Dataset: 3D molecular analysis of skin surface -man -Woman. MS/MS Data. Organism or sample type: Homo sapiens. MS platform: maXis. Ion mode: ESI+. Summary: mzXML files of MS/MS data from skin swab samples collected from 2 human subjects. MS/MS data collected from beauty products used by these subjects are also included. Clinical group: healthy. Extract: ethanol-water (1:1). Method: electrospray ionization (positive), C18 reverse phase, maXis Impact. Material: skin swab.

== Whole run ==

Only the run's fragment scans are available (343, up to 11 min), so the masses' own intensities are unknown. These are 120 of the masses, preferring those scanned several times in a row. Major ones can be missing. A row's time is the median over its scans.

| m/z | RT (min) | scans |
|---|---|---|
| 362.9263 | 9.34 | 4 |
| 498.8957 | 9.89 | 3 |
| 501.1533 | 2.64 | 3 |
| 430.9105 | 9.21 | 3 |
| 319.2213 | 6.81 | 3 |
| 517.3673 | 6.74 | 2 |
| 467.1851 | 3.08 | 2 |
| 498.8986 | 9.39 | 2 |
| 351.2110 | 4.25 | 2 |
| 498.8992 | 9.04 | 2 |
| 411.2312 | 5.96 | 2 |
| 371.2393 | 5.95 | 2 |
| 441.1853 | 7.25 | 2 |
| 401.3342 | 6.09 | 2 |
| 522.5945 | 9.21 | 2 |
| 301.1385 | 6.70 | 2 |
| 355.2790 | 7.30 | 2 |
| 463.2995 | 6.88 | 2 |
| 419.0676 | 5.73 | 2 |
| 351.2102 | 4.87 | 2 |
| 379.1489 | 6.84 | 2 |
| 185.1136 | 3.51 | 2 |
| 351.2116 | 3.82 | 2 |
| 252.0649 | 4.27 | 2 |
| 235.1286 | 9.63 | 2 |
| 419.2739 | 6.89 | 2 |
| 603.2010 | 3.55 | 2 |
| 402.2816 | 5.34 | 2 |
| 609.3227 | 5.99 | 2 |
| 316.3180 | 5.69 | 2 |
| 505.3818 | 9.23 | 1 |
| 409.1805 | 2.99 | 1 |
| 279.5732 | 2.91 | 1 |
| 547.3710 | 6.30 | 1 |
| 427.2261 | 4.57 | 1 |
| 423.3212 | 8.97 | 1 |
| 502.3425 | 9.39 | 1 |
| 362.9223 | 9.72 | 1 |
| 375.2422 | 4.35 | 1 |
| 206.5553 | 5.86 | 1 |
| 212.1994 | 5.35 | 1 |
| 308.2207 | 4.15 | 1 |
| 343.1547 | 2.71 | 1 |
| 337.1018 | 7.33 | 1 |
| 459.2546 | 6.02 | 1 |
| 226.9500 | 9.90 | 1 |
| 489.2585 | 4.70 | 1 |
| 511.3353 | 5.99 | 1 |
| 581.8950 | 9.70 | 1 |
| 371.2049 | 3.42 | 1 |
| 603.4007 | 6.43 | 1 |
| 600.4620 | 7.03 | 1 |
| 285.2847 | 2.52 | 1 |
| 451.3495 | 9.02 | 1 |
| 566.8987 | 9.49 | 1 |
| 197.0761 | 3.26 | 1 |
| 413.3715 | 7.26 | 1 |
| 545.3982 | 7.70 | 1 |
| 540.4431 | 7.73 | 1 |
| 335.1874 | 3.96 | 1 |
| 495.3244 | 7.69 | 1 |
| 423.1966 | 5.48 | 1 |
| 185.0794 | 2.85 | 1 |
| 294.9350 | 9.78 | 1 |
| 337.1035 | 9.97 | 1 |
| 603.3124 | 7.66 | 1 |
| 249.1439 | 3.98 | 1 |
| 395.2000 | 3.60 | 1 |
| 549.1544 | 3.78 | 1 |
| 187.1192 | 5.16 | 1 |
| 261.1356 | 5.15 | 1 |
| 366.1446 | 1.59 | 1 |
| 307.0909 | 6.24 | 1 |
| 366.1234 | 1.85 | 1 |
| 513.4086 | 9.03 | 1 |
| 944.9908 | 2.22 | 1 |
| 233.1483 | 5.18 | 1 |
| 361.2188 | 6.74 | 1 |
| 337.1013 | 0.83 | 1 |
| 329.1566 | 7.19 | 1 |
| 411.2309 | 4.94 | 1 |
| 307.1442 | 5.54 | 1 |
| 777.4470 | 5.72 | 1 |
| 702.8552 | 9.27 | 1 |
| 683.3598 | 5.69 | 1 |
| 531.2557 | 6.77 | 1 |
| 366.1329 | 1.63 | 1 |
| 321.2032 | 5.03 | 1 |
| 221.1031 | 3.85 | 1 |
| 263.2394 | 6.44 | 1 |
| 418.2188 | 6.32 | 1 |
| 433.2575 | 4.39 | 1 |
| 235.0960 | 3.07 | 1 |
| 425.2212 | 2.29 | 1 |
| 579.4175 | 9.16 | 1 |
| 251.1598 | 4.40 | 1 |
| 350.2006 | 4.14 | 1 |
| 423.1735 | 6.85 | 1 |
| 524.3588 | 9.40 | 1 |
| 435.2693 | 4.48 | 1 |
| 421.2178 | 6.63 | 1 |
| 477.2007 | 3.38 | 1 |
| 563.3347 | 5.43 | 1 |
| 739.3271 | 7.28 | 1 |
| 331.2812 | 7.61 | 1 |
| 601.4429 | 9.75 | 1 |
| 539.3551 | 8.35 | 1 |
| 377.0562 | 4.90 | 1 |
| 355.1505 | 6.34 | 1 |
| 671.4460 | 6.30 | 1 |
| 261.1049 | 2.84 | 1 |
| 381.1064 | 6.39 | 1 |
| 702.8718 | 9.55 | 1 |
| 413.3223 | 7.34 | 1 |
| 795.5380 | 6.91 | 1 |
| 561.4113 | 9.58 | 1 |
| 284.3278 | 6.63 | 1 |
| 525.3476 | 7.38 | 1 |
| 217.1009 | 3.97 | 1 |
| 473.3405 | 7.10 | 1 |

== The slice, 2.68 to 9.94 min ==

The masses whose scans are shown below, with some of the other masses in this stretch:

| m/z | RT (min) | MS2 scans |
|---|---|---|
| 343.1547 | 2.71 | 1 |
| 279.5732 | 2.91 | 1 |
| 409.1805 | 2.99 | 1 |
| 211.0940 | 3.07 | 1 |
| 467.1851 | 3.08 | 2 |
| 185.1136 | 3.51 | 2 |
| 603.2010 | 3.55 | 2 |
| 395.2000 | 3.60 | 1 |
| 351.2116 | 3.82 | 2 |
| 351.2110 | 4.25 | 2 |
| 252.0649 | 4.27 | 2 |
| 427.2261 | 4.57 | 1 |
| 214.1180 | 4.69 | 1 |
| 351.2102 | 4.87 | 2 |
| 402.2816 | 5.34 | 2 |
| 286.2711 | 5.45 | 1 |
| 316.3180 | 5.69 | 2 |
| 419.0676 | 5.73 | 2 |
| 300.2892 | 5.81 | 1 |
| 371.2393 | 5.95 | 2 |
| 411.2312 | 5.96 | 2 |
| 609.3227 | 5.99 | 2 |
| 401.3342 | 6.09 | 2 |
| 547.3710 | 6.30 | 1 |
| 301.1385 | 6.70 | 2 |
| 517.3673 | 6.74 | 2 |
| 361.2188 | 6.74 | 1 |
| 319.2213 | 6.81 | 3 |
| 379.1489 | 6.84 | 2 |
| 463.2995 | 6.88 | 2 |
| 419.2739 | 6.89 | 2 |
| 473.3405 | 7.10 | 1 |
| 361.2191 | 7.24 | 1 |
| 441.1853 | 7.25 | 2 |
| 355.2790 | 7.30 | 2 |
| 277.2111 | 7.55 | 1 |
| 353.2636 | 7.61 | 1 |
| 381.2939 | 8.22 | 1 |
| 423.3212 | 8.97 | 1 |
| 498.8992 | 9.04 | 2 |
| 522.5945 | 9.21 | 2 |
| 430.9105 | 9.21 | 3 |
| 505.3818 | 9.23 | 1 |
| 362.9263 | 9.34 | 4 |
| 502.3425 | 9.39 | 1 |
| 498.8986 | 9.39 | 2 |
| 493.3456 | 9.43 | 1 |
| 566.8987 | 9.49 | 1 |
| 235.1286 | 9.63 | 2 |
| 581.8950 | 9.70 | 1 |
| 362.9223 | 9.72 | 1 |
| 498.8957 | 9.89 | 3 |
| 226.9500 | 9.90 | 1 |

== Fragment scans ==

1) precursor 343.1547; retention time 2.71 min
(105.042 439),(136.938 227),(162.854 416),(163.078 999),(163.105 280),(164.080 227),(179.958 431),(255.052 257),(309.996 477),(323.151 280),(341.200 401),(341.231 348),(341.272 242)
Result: Composition C20H23O5+; not identified further. This scan alone may not settle the call. Much of the strong signal is not assigned to this ion.

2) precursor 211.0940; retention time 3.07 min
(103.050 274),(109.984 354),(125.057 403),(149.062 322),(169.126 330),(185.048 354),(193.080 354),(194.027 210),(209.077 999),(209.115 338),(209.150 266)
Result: Best ion formula, uncertain: C9H16NaO4+. Another ion of the same compound would help confirm this.

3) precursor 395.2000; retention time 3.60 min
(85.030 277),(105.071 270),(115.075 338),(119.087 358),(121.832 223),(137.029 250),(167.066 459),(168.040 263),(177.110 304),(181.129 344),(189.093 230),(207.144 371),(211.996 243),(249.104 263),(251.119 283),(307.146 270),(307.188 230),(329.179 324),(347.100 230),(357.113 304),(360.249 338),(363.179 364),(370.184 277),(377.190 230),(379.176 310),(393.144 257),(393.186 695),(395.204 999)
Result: Best ion formula, uncertain: C19H32NaO7+. Another ion of the same compound would help confirm this.

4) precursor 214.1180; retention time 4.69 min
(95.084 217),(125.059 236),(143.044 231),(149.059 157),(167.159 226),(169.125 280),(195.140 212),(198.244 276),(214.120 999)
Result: Best ion formula, uncertain: C12H17NNaO+. Another ion of the same compound would help confirm this. Much of the strong signal is not assigned to this ion.

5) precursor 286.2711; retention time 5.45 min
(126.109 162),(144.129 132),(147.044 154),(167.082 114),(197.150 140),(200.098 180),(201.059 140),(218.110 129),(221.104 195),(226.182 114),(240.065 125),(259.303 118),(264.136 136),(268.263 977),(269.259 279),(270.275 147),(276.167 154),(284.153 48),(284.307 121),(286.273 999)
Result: Composition C17H36NO2+; not identified further. This scan alone may not settle the call.

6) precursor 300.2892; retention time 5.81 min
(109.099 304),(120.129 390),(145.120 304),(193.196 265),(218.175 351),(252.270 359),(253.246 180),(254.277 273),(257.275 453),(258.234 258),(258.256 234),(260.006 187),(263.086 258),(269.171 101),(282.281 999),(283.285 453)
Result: Composition C18H38NO2+; not identified further. Much of the strong signal is not assigned to this ion.

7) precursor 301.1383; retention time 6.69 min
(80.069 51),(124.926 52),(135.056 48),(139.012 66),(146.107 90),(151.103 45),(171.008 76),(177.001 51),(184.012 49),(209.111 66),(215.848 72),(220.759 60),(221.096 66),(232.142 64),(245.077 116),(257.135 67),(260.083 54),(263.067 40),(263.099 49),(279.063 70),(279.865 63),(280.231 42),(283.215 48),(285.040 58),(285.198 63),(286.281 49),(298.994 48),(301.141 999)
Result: Best ion formula, uncertain: C16H22NaO4+. Another ion of the same compound would help confirm this.

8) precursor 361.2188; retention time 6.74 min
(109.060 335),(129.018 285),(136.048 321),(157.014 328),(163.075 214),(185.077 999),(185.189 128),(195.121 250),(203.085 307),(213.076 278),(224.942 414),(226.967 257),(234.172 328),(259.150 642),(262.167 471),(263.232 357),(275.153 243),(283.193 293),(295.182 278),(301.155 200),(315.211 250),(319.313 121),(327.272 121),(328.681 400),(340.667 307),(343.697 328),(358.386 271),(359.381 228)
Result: Best ion formula, uncertain: C18H33O7+. Much of the strong signal is not assigned to this ion.

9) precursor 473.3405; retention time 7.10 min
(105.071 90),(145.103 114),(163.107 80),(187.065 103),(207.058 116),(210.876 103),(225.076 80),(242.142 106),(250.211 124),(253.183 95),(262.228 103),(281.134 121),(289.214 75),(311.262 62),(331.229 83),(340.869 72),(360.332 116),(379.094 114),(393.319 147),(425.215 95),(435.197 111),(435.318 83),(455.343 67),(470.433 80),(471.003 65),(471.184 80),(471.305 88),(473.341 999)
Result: Best ion formula, uncertain: C24H50NaO7+. Another ion of the same compound would help confirm this.

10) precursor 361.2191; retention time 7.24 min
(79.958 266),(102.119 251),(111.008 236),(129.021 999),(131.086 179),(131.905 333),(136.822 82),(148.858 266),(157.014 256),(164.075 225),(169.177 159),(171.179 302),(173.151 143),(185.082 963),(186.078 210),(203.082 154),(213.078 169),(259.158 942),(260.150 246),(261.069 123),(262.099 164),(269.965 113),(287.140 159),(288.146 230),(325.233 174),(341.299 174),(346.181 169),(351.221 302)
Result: Best ion formula, uncertain: C18H33O7+. Much of the strong signal is not assigned to this ion.

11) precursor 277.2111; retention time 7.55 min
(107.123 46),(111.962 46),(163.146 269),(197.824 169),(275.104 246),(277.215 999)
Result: Best ion formula, uncertain: C16H30NaO2+. Another ion of the same compound would help confirm this.

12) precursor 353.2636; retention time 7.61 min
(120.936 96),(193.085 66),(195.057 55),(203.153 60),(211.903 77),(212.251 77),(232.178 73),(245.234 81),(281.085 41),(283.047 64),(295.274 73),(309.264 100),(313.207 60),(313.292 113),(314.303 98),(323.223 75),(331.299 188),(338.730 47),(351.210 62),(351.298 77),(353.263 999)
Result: Best ion formula, uncertain: C19H38NaO4+. Another ion of the same compound would help confirm this.

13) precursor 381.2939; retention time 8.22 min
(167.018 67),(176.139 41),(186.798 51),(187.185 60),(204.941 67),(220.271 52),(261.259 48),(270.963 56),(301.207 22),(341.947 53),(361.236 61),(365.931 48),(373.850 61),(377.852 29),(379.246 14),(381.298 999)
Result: Best ion formula, uncertain: C21H42NaO4+. Another ion of the same compound would help confirm this.

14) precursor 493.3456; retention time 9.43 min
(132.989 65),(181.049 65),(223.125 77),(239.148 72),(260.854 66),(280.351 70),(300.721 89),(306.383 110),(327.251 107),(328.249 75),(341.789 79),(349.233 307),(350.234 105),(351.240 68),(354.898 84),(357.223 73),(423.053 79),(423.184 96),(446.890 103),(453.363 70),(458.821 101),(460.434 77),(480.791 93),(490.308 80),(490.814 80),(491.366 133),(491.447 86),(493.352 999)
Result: Best ion formula, uncertain: C27H50NaO6+. Another ion of the same compound would help confirm this.

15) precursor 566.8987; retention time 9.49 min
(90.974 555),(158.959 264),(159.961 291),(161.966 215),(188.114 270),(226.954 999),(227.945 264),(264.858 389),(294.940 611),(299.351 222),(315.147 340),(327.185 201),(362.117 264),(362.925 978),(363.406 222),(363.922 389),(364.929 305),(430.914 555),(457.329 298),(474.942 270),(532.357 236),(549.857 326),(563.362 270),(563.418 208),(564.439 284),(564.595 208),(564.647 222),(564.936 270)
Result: Likely inorganic or metal-containing ion.

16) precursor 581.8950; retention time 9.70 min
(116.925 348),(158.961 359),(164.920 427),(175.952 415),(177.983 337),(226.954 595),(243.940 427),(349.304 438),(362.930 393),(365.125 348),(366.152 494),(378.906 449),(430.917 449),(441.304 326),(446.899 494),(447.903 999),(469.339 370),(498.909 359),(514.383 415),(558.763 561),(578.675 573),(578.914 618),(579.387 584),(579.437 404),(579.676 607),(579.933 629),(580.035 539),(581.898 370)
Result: Likely inorganic or metal-containing ion.

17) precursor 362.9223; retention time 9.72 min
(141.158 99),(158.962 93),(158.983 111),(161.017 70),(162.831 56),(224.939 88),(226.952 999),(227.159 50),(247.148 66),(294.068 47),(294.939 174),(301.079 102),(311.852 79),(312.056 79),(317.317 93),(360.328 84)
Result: Likely inorganic or metal-containing ion. This scan alone may not settle the call.

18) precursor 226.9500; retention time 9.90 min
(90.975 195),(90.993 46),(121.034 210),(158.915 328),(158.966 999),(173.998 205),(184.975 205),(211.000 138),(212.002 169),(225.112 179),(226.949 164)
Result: Likely salt cluster ion. This scan alone may not settle the call.

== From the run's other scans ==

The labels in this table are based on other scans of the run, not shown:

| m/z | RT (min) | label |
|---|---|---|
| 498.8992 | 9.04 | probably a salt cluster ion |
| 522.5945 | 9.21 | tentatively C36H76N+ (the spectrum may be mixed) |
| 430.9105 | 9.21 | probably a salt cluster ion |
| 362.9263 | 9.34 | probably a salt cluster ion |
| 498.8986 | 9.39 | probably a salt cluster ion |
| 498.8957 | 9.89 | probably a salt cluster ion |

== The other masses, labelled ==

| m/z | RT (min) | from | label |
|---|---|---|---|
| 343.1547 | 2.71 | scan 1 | probably C20H23O5+ (the spectrum may be mixed) |
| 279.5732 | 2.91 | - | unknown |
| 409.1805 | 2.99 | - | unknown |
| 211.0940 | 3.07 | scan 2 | tentatively C9H16NaO4+ |
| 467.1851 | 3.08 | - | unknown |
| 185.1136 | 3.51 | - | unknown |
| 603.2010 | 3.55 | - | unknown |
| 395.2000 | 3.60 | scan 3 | tentatively C19H32NaO7+ |
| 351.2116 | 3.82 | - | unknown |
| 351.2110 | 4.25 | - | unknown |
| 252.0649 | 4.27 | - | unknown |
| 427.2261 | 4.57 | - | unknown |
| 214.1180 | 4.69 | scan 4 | tentatively C12H17NNaO+ (the spectrum may be mixed) |
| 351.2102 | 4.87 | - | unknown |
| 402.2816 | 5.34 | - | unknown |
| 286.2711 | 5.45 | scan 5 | probably C17H36NO2+ |
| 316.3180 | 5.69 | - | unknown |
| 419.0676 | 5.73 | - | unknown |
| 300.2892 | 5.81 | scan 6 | probably C18H38NO2+ (the spectrum may be mixed) |
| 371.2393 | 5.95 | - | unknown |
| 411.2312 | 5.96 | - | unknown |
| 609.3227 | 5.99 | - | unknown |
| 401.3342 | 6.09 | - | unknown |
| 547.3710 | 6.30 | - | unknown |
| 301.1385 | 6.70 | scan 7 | tentatively C16H22NaO4+ |
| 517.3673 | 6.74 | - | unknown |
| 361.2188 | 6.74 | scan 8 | tentatively C18H33O7+ (the spectrum may be mixed) |
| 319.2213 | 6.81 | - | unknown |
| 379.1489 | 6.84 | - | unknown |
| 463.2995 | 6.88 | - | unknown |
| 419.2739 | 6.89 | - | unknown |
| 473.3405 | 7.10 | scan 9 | tentatively C24H50NaO7+ |
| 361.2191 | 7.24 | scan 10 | tentatively C18H33O7+ (the spectrum may be mixed) |
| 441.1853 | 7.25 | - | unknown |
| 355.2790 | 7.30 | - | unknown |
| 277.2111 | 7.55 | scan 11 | tentatively C16H30NaO2+ |
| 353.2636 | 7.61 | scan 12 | tentatively C19H38NaO4+ |
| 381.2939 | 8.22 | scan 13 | tentatively C21H42NaO4+ |
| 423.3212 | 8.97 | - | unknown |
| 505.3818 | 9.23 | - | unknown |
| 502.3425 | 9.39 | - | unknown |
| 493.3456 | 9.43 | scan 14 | tentatively C27H50NaO6+ |
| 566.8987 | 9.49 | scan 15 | probably an inorganic or metal-containing ion |
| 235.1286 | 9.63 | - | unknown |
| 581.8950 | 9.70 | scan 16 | probably an inorganic or metal-containing ion |
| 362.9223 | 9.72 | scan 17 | probably an inorganic or metal-containing ion |
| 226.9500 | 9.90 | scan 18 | probably a salt cluster ion |